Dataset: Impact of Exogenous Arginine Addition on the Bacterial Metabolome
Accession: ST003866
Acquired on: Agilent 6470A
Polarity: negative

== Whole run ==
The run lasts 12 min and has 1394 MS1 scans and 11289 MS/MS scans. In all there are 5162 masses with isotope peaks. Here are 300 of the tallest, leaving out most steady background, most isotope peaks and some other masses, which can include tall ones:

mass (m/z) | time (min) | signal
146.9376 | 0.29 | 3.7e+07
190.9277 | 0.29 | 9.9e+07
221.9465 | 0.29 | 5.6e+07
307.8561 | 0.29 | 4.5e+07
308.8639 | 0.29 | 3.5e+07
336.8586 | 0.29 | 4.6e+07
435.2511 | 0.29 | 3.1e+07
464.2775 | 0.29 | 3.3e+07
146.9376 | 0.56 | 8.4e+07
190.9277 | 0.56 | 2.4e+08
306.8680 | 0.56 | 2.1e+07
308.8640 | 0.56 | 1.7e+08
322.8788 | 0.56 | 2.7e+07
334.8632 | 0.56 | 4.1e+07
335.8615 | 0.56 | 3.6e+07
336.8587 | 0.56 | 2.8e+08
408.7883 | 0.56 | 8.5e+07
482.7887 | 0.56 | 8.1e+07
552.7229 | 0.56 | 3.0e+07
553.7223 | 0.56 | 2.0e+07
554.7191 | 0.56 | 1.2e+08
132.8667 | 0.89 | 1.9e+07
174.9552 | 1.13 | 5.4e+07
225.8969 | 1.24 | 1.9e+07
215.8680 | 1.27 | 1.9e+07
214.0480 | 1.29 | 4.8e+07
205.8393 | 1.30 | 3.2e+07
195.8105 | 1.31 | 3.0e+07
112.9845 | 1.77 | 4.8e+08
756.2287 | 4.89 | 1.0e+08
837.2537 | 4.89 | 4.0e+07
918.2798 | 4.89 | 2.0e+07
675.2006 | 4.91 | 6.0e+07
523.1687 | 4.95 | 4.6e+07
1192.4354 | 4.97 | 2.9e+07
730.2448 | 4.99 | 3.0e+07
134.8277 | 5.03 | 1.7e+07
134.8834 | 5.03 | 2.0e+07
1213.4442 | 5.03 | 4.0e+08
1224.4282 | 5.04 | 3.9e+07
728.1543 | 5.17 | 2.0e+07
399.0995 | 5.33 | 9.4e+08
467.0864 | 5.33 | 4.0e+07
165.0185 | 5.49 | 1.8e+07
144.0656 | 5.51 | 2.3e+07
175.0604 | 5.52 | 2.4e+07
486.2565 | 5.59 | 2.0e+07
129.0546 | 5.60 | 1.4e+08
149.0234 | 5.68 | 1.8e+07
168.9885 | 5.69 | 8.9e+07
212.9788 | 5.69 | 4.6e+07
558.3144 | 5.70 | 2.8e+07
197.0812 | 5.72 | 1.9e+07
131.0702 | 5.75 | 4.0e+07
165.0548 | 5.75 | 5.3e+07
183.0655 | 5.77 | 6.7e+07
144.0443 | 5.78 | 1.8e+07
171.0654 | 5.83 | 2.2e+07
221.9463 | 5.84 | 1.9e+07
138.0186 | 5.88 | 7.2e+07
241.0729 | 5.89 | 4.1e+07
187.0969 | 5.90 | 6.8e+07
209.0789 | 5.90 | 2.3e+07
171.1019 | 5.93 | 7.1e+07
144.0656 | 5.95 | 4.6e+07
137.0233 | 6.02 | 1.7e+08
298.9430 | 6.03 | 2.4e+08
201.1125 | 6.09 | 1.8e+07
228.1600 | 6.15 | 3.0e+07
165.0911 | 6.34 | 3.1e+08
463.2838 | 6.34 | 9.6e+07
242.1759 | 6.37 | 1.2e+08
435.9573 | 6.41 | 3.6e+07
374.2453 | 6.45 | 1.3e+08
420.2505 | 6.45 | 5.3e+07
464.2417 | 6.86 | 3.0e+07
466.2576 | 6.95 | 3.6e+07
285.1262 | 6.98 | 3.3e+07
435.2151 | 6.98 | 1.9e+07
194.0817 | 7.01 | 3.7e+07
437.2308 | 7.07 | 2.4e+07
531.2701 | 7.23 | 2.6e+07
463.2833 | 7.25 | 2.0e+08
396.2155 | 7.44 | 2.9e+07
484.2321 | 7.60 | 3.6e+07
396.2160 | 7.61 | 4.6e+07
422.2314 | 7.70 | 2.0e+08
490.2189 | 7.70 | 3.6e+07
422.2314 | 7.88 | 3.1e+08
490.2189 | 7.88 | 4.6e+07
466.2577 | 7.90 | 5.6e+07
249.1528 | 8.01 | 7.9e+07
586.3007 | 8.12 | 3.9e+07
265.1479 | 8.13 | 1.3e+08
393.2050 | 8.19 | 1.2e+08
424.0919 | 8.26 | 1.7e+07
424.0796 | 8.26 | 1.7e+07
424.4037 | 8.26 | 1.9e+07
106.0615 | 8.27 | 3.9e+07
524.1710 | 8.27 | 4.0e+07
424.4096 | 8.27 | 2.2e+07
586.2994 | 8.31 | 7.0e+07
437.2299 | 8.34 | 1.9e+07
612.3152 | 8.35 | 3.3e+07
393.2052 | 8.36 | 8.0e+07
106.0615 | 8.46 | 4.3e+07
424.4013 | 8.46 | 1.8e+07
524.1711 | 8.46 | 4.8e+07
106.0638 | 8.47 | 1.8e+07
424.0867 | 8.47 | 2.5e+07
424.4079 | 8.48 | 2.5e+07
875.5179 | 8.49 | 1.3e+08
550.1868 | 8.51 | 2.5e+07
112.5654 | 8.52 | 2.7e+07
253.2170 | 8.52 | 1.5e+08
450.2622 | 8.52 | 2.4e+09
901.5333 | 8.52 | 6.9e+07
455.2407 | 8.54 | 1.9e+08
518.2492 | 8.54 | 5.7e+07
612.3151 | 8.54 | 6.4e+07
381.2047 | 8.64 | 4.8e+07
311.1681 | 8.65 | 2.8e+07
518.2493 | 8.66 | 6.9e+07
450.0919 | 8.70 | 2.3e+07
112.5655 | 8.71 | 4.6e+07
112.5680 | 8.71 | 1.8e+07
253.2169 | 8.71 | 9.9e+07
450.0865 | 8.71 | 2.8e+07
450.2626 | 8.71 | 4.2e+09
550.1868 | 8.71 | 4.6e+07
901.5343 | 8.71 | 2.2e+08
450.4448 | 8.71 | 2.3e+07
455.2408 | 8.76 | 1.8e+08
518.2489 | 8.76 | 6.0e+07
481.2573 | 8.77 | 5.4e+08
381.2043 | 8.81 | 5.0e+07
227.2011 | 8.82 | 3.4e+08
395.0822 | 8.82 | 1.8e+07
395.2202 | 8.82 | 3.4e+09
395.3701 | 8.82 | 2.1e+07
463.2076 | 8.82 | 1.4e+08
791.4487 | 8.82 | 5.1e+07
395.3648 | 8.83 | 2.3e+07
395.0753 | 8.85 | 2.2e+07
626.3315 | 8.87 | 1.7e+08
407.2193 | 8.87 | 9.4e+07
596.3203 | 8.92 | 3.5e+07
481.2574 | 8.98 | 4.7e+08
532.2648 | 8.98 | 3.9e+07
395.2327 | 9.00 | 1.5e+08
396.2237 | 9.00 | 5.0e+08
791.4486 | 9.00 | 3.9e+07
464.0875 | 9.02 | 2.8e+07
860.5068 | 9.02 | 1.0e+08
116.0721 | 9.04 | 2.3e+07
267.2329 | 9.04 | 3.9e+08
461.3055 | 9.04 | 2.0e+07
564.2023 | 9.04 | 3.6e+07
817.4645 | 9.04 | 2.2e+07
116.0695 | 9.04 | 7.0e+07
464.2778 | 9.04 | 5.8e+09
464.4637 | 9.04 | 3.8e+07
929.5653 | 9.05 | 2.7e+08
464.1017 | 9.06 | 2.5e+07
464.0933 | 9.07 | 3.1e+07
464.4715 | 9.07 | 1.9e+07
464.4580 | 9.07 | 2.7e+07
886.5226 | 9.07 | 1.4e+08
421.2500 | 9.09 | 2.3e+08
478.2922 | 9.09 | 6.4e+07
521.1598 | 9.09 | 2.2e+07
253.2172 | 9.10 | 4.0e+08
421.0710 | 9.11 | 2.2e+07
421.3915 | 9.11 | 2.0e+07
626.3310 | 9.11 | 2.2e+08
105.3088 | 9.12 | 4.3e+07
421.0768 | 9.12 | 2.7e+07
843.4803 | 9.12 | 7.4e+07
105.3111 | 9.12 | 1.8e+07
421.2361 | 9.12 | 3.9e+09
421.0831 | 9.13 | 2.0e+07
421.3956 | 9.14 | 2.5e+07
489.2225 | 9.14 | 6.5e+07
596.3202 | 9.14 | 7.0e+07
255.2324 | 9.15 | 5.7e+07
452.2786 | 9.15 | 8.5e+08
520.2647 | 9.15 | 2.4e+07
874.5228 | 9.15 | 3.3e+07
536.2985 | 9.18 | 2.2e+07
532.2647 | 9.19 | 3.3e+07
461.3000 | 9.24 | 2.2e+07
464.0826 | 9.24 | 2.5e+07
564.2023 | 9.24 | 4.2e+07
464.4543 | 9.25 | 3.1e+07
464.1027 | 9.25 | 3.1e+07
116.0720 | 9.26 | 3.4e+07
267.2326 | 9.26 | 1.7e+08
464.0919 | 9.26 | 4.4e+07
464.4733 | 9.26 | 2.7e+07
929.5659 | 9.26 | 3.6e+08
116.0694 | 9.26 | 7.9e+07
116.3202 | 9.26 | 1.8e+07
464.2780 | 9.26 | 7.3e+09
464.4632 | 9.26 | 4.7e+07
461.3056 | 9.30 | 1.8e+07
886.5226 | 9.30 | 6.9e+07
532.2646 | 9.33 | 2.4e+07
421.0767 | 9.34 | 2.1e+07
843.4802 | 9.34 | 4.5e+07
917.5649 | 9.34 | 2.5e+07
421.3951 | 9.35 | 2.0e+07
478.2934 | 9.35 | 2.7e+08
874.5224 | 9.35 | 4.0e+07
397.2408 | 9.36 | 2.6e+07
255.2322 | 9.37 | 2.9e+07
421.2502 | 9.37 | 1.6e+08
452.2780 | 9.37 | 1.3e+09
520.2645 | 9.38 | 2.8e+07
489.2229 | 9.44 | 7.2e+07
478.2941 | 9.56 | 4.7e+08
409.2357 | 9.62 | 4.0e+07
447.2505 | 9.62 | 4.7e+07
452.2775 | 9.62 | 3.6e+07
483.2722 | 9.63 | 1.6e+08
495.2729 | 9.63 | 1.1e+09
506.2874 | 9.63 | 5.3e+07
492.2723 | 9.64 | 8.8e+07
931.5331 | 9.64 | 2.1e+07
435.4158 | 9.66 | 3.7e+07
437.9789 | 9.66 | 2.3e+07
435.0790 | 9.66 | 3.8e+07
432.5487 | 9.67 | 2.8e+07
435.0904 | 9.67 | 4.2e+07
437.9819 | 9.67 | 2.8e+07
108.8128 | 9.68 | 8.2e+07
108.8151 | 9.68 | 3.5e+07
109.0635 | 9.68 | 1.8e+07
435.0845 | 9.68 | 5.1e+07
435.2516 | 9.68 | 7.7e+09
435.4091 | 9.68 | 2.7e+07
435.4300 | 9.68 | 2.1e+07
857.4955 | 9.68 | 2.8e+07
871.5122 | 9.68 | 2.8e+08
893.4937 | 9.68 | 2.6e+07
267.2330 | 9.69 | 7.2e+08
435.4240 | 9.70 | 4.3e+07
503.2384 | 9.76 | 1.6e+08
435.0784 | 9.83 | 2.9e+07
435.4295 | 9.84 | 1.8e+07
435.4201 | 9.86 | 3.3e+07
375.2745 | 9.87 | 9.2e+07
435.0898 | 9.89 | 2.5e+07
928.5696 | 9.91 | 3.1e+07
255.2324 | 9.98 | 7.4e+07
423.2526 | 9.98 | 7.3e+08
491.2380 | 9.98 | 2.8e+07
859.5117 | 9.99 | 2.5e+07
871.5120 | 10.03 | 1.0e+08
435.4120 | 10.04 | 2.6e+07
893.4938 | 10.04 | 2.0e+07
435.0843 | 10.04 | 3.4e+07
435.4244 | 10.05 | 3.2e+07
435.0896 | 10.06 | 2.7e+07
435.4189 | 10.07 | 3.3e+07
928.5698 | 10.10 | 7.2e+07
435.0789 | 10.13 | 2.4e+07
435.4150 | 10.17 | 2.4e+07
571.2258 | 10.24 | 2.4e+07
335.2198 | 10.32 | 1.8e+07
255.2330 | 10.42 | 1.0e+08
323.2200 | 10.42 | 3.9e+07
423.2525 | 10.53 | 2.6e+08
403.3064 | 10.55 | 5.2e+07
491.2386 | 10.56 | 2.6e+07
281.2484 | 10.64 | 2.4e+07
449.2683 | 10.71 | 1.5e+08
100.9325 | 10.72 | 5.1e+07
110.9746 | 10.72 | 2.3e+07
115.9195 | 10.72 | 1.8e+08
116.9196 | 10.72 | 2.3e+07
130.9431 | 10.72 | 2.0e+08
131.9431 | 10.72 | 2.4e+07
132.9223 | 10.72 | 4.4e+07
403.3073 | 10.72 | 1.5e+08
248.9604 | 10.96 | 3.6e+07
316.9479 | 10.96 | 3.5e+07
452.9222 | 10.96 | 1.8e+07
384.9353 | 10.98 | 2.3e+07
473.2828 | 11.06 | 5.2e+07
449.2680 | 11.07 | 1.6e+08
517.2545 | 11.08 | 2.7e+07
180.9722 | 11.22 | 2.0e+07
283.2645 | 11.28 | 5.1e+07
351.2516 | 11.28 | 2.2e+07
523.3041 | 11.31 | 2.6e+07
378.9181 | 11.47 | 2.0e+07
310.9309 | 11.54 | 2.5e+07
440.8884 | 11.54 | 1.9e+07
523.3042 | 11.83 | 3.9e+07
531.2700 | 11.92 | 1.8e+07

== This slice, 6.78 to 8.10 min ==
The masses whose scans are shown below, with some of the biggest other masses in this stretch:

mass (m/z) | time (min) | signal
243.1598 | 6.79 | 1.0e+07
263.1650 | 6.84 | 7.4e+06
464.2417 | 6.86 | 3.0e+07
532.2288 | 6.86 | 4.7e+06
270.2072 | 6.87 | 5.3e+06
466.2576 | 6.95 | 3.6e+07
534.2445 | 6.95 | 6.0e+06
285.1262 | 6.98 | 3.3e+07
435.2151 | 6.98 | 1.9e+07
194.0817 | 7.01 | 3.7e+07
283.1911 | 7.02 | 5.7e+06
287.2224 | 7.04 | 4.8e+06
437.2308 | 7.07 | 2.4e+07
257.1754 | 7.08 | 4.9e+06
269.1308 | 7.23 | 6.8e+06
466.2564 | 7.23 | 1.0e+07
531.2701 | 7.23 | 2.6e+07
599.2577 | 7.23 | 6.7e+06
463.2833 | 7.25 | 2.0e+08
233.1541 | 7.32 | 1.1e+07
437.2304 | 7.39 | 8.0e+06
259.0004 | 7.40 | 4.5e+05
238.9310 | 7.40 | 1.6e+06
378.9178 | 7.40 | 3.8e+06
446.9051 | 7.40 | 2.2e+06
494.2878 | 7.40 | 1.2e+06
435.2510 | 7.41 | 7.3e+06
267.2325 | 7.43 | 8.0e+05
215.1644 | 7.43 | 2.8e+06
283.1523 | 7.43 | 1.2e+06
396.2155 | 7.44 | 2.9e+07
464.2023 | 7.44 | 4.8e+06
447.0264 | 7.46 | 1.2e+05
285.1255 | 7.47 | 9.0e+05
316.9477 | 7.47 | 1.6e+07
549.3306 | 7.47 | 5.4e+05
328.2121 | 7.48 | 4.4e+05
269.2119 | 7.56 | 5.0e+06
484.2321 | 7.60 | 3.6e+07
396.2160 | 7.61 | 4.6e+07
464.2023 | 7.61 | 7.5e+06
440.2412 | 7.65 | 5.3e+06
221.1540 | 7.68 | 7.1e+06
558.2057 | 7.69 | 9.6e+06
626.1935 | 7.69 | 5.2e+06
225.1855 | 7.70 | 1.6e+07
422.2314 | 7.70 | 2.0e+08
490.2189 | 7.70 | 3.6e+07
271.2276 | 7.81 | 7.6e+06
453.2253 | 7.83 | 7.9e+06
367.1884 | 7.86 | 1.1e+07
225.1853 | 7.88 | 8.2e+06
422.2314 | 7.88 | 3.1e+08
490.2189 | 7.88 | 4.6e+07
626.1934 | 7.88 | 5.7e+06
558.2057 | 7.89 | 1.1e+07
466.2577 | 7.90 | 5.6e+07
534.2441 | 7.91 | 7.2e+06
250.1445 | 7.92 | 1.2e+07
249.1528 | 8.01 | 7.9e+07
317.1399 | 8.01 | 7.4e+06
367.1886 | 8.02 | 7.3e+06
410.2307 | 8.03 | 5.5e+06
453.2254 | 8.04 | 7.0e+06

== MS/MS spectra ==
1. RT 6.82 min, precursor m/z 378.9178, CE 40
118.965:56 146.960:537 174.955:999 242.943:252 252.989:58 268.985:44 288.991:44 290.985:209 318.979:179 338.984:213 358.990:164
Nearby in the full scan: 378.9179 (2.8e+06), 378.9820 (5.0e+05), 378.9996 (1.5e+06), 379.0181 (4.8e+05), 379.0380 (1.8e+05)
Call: Reads as inorganic or metal-containing ion. The spectrum may be mixed.

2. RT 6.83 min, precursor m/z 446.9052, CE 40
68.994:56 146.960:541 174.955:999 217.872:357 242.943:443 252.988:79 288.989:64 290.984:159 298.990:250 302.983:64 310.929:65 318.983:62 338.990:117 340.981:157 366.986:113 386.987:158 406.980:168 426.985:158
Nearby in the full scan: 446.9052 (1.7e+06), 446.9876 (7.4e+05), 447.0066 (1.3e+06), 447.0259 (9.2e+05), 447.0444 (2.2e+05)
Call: Reads as inorganic or metal-containing ion. The spectrum may be mixed.

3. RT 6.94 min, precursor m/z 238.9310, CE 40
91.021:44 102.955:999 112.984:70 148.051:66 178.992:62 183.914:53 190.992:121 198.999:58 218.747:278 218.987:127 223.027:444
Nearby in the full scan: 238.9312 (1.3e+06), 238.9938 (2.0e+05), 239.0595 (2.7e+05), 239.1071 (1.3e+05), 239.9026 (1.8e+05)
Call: Reads as salt cluster ion (C3H3O6ClNa3-).

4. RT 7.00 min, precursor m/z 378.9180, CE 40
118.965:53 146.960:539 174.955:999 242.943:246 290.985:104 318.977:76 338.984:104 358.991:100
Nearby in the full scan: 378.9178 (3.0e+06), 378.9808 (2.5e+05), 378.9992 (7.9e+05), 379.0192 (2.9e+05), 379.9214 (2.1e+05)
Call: Reads as inorganic or metal-containing ion.

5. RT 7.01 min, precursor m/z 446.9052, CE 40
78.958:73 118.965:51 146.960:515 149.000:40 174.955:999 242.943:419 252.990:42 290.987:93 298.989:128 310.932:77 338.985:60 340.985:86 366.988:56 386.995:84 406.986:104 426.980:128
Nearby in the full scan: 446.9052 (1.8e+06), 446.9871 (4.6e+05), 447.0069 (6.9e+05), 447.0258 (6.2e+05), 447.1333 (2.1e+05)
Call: Reads as inorganic or metal-containing ion. The spectrum may be mixed.

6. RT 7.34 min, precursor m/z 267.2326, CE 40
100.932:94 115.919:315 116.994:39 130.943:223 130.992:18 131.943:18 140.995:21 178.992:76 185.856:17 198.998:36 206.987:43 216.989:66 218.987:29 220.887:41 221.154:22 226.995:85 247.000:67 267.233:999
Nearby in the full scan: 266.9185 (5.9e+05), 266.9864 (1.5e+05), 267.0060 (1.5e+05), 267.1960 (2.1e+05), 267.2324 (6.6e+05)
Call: Ion formula C17H31O2-; adduct and structure open. Possibly formed in the source. The spectrum may be mixed.

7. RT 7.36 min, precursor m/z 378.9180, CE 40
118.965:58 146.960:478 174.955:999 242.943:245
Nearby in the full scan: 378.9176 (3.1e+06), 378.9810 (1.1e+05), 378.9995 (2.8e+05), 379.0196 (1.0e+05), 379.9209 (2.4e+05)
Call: Reads as inorganic or metal-containing ion.

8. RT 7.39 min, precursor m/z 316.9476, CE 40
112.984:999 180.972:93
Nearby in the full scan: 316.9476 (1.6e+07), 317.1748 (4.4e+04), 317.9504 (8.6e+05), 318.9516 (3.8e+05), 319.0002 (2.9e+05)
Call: Reads as salt cluster ion (C5HO6F6Na2-).

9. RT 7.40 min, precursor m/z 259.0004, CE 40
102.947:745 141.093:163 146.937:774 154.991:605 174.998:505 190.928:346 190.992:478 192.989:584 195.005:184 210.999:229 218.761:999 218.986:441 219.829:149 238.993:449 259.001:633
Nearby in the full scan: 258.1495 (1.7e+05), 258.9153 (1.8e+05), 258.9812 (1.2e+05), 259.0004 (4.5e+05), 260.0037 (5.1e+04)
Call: Reads as copper adduct ion (CuC6H11N3O3Na-).

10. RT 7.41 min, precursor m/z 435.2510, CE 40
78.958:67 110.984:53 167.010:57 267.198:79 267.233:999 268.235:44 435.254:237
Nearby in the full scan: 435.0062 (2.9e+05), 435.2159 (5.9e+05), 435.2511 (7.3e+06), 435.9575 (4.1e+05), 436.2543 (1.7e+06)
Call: Lipid LPA 18:1 (C21H41O7P, [M-H]-); chains and positions are not fixed.
Peaks:
78.958 O3P-
110.984 CH4O4P-
167.010 C4H8O5P-
267.233 C17H31O2-
435.254 C21H40O7P- precursor

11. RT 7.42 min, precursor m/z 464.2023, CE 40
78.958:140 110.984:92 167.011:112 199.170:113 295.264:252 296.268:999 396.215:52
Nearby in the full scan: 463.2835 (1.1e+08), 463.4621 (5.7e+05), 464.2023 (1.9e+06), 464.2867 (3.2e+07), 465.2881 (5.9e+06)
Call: Ion formula probably C18H36NNaO9P-. Another ion of the same compound would help confirm this. The spectrum may be mixed.

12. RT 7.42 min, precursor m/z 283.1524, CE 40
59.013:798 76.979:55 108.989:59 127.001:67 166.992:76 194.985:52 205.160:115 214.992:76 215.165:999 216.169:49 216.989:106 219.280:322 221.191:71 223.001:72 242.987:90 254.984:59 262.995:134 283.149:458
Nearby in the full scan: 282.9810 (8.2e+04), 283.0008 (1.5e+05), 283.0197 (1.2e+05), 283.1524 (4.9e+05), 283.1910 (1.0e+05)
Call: Tentatively 3-hydroxylauric acid, CCCCCCCCCC(O)CC(=O)O or a related isomer (C12H24O3, [M-H+HCOONa]-). Another ion of the same compound would help confirm this. The spectrum may be mixed.
Peaks:
59.013 C2H3O2-
108.989 C3H2NaO3-
127.001 C3H4NaO4-
215.165 C12H23O3- loss of CHNaO2
283.149 C13H24NaO5- precursor

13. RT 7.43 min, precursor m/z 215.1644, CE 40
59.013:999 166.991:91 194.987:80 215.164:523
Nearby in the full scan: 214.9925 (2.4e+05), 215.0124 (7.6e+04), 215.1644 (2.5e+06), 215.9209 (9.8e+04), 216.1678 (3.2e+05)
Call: Comes out with scan 12, and together they fit one molecule, C12H24O3, as [M-H+HCOONa]- there and [M-H]- here. Without that clue: Formula candidates: C12H23O3-, score 0.60. The first would be C12H24O3 as [M-H]-.

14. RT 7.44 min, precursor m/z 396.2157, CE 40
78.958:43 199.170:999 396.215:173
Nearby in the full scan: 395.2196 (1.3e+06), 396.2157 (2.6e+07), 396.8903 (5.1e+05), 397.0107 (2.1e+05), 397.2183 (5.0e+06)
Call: [M-H]- of LPE 12:0, C17H36NO7P (rule-based lipid annotation).
Peaks:
78.958 O3P-
199.170 C12H23O2-
396.215 C17H35NO7P- precursor

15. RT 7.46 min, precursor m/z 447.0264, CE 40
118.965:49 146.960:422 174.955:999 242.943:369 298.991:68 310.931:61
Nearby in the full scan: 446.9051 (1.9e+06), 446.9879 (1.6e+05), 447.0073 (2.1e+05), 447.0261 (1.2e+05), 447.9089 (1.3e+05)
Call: Reads as inorganic or metal-containing ion. The spectrum may be mixed.

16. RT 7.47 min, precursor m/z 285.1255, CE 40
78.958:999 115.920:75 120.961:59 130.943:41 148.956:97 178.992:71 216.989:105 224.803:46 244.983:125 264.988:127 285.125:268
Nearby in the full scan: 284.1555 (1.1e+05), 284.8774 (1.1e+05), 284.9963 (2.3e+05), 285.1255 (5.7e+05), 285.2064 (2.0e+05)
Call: Ion formula probably C14H22O4P-. The spectrum may be mixed.
Chance of each structure for C14H23O4P [M-H]-:
(4-octylphenyl) dihydrogen phosphate, CCCCCCCCc1ccc(OP(=O)(O)O)cc1 (0.07)
(2,4-ditert-butylphenyl) dihydrogen phosphate, CC(C)(C)c1ccc(OP(=O)(O)O)c(C(C)(C)C)c1 (0.06)
(3,5-ditert-butylphenyl) dihydrogen phosphate, CC(C)(C)c1cc(OP(=O)(O)O)cc(C(C)(C)C)c1 (0.03)
not listed (0.84)
Peaks:
78.958 O3P-
285.125 C14H22O4P- precursor

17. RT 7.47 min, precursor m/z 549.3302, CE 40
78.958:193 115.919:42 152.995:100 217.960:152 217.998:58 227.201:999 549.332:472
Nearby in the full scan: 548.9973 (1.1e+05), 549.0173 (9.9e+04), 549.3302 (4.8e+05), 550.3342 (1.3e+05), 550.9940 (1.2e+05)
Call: Formula candidates: C26H50N2O8P-, score 0.23.

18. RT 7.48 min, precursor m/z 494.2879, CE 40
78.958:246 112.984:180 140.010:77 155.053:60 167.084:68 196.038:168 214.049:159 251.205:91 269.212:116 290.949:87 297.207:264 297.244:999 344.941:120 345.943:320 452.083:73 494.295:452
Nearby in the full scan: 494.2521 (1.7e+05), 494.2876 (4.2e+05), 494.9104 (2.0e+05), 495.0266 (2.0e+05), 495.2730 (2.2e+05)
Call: Ion C23H45NO8P-, likely [M-H]- of C23H46NO8P; structure open. Likely class: Glycerophospholipids. The spectrum may be mixed.
Peaks:
78.958 O3P-
140.010 C2H7NO4P-
167.084 C6H16O3P-
214.049 C12H8NO3-
269.212 C16H29O3-
297.207 C17H29O4-
297.244 C21H31N-•

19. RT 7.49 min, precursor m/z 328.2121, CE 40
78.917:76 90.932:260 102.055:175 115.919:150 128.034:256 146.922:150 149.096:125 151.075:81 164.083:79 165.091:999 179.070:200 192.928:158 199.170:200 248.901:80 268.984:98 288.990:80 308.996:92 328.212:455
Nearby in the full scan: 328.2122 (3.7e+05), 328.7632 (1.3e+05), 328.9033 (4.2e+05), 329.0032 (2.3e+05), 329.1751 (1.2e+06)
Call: [M-H]- of C17H31NO5; probably glutamate dodecanoic acid, CCCCCCCCCCCC(=O)NC(CCC(=O)O)C(=O)O or a near isomer. Likely class: Carboxylic acids and derivatives. The spectrum may be mixed.
Chance of each structure for C17H31NO5 [M-H]-:
glutamate dodecanoic acid, CCCCCCCCCCCC(=O)NC(CCC(=O)O)C(=O)O (0.38)
4-amino-5-dodecanoyloxy-5-oxopentanoic acid, CCCCCCCCCCCC(=O)OC(=O)C(N)CCC(=O)O (0.04)
not listed (0.58)
Peaks:
102.055 C4H8NO2-
128.034 C5H6NO3-
149.096 C10H13O-
151.075 C9H11O2-
165.091 C10H13O2-
179.070 C10H11O3-
199.170 C12H23O2-
328.212 C17H30NO5- precursor

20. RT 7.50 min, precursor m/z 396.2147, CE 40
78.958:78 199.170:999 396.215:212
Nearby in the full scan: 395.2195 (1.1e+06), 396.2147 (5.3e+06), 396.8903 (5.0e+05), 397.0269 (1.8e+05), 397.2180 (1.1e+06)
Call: Lipid: LPE 12:0 (C17H36NO7P, [M-H]-).
Peaks:
78.958 O3P-
199.170 C12H23O2-
396.215 C17H35NO7P- precursor

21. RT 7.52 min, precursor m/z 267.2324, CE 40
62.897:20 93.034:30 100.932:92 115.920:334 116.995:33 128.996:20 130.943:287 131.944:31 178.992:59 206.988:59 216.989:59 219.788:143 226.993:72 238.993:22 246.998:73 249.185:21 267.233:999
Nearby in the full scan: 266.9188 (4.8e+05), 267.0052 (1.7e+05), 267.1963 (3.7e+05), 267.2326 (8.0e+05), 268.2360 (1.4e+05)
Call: Ion formula C17H31O2-; adduct and structure open. Possibly formed in the source. The spectrum may be mixed.

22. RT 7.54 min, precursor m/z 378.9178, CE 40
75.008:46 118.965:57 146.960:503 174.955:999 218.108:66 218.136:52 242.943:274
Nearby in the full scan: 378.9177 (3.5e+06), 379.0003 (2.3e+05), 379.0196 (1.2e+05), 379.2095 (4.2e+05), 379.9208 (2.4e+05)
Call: Reads as inorganic or metal-containing ion.

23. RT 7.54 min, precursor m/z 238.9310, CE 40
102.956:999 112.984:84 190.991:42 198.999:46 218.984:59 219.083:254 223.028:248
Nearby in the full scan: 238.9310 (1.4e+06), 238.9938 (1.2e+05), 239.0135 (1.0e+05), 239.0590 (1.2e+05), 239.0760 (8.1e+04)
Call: Reads as salt cluster ion (C3H3O6ClNa3-).

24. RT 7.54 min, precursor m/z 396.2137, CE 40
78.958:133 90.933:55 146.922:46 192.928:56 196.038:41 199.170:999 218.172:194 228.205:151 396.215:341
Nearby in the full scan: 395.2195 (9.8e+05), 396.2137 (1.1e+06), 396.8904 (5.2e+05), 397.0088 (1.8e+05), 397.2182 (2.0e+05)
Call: Fragments are those of a lysophosphatidylethanolamine. Mass fits LPE 12:0, C17H36NO7P, as [M-H]-. Branching and the place of the chain on the backbone are not determined.
Peaks:
78.958 O3P-
196.038 C5H11NO5P-
199.170 C12H23O2-
396.215 C17H35NO7P- precursor

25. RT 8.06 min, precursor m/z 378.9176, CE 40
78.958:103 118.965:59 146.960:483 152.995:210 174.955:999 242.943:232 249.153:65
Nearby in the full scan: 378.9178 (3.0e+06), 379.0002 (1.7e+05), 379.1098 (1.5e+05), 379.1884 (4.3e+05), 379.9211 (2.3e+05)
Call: Reads as inorganic or metal-containing ion.

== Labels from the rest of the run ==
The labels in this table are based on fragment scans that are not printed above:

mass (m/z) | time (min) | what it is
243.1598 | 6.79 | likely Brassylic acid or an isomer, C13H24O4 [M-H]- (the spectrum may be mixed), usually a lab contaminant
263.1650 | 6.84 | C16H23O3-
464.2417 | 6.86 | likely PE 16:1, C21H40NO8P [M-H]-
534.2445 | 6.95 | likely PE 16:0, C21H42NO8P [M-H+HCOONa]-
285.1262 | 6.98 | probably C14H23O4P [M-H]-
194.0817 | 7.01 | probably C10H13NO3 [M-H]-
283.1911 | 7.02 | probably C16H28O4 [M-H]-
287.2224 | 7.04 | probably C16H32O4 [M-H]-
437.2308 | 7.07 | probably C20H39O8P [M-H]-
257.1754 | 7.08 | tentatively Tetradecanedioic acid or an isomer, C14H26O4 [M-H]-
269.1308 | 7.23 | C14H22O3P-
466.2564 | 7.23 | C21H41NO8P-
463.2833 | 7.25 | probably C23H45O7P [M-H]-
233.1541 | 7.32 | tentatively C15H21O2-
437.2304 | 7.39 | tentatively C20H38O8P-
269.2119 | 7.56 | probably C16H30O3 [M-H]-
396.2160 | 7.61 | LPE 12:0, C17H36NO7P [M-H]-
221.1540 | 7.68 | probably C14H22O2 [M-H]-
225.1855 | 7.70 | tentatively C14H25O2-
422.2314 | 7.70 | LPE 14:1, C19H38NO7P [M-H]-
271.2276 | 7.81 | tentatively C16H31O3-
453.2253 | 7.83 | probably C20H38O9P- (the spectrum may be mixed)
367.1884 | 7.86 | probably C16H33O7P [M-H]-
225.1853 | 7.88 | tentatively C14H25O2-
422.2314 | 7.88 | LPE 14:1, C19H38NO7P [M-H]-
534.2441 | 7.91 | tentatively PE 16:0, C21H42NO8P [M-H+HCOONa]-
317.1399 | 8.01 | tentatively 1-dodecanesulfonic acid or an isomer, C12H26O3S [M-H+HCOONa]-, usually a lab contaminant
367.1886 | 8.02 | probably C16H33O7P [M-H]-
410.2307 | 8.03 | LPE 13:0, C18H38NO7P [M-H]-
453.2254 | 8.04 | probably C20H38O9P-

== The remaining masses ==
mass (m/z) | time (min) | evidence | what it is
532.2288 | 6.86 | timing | probably [M-H+HCOONa]- of the molecule that gives 464.2417 (likely PE 16:1)
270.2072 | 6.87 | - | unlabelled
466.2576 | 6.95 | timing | probably [M-H]- of the molecule that gives 534.2445 (likely PE 16:0)
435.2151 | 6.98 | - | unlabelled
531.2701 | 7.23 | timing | probably [M-H+HCOONa]- of the molecule that gives 463.2833 (C23H45O7P)
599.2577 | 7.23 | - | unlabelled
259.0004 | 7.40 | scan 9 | probably a copper adduct ion
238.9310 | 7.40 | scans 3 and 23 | probably a salt cluster ion
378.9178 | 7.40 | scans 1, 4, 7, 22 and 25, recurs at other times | probably an inorganic or metal-containing ion (perhaps background, or a peak's tail)
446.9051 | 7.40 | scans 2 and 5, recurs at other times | probably an inorganic or metal-containing ion (perhaps background, or a peak's tail)
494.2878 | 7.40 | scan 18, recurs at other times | probably C23H46NO8P [M-H]- (the spectrum may be mixed) (perhaps background, or a peak's tail)
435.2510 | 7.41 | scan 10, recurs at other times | LPA 18:1, C21H41O7P [M-H]- (perhaps background, or a peak's tail)
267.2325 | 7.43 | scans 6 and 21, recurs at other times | probably C17H31O2- (the spectrum may be mixed) (perhaps background, or a peak's tail)
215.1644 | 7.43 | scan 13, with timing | probably [M-H]- of the molecule that gives 283.1523 (tentatively 3-hydroxylauric acid or an isomer)
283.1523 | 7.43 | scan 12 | tentatively 3-hydroxylauric acid or an isomer, C12H24O3 [M-H+HCOONa]- (the spectrum may be mixed)
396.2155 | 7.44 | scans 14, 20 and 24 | LPE 12:0, C17H36NO7P [M-H]-
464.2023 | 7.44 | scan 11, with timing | probably [M-H+HCOONa]- of the molecule that gives 396.2155 (LPE 12:0)
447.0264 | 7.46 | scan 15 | probably an inorganic or metal-containing ion
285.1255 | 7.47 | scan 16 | tentatively C14H22O4P- (the spectrum may be mixed)
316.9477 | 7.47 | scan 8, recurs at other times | probably a salt cluster ion (perhaps background, or a peak's tail)
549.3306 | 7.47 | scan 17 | unlabelled
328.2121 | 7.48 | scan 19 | likely glutamate dodecanoic acid or an isomer, C17H31NO5 [M-H]- (the spectrum may be mixed)
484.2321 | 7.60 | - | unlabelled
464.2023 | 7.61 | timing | probably [M-H+HCOONa]- of the molecule that gives 396.2160 (LPE 12:0)
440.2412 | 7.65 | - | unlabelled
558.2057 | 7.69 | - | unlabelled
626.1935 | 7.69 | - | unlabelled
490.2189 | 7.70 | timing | probably [M-H+HCOONa]- of the molecule that gives 422.2314 (LPE 14:1)
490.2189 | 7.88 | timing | probably [M-H+HCOONa]- of the molecule that gives 422.2314 (LPE 14:1)
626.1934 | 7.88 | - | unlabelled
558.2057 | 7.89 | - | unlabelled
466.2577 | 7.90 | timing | probably [M-H]- of the molecule that gives 534.2441 (tentatively PE 16:0)
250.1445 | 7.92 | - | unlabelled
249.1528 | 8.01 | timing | probably [M-H]- of the molecule that gives 317.1399 (tentatively 1-dodecanesulfonic acid or an isomer), usually a lab contaminant

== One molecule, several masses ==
- At 6.86 min, 2 masses probably come from one molecule, likely PE 16:1 (C21H40NO8P): 464.2417 [M-H]- and 532.2288 [M-H+HCOONa]-.
- At 6.95 min, 2 masses probably come from one molecule, likely PE 16:0 (C21H42NO8P): 534.2445 [M-H+HCOONa]- and 466.2576 [M-H]-.
- At 7.25 min, 2 masses probably come from one molecule, C23H45O7P: 463.2833 [M-H]- and 531.2701 [M-H+HCOONa]-.
- At 7.43 min, 2 masses probably come from one molecule, tentatively 3-hydroxylauric acid or an isomer (C12H24O3): 283.1523 [M-H+HCOONa]- and 215.1644 [M-H]-.
- At 7.44 min, 2 masses probably come from one molecule, LPE 12:0 (C17H36NO7P): 396.2155 [M-H]- and 464.2023 [M-H+HCOONa]-.
- At 7.61 min, 2 masses probably come from one molecule, LPE 12:0 (C17H36NO7P): 396.2160 [M-H]- and 464.2023 [M-H+HCOONa]-.
- At 7.70 min, 2 masses probably come from one molecule, LPE 14:1 (C19H38NO7P): 422.2314 [M-H]- and 490.2189 [M-H+HCOONa]-.
- At 7.88 min, 2 masses probably come from one molecule, LPE 14:1 (C19H38NO7P): 422.2314 [M-H]- and 490.2189 [M-H+HCOONa]-.
- At 7.91 min, 2 masses probably come from one molecule, tentatively PE 16:0 (C21H42NO8P): 534.2441 [M-H+HCOONa]- and 466.2577 [M-H]-.
- At 8.01 min, 2 masses probably come from one molecule, tentatively 1-dodecanesulfonic acid or an isomer (C12H26O3S), usually a lab contaminant: 317.1399 [M-H+HCOONa]- and 249.1528 [M-H]-.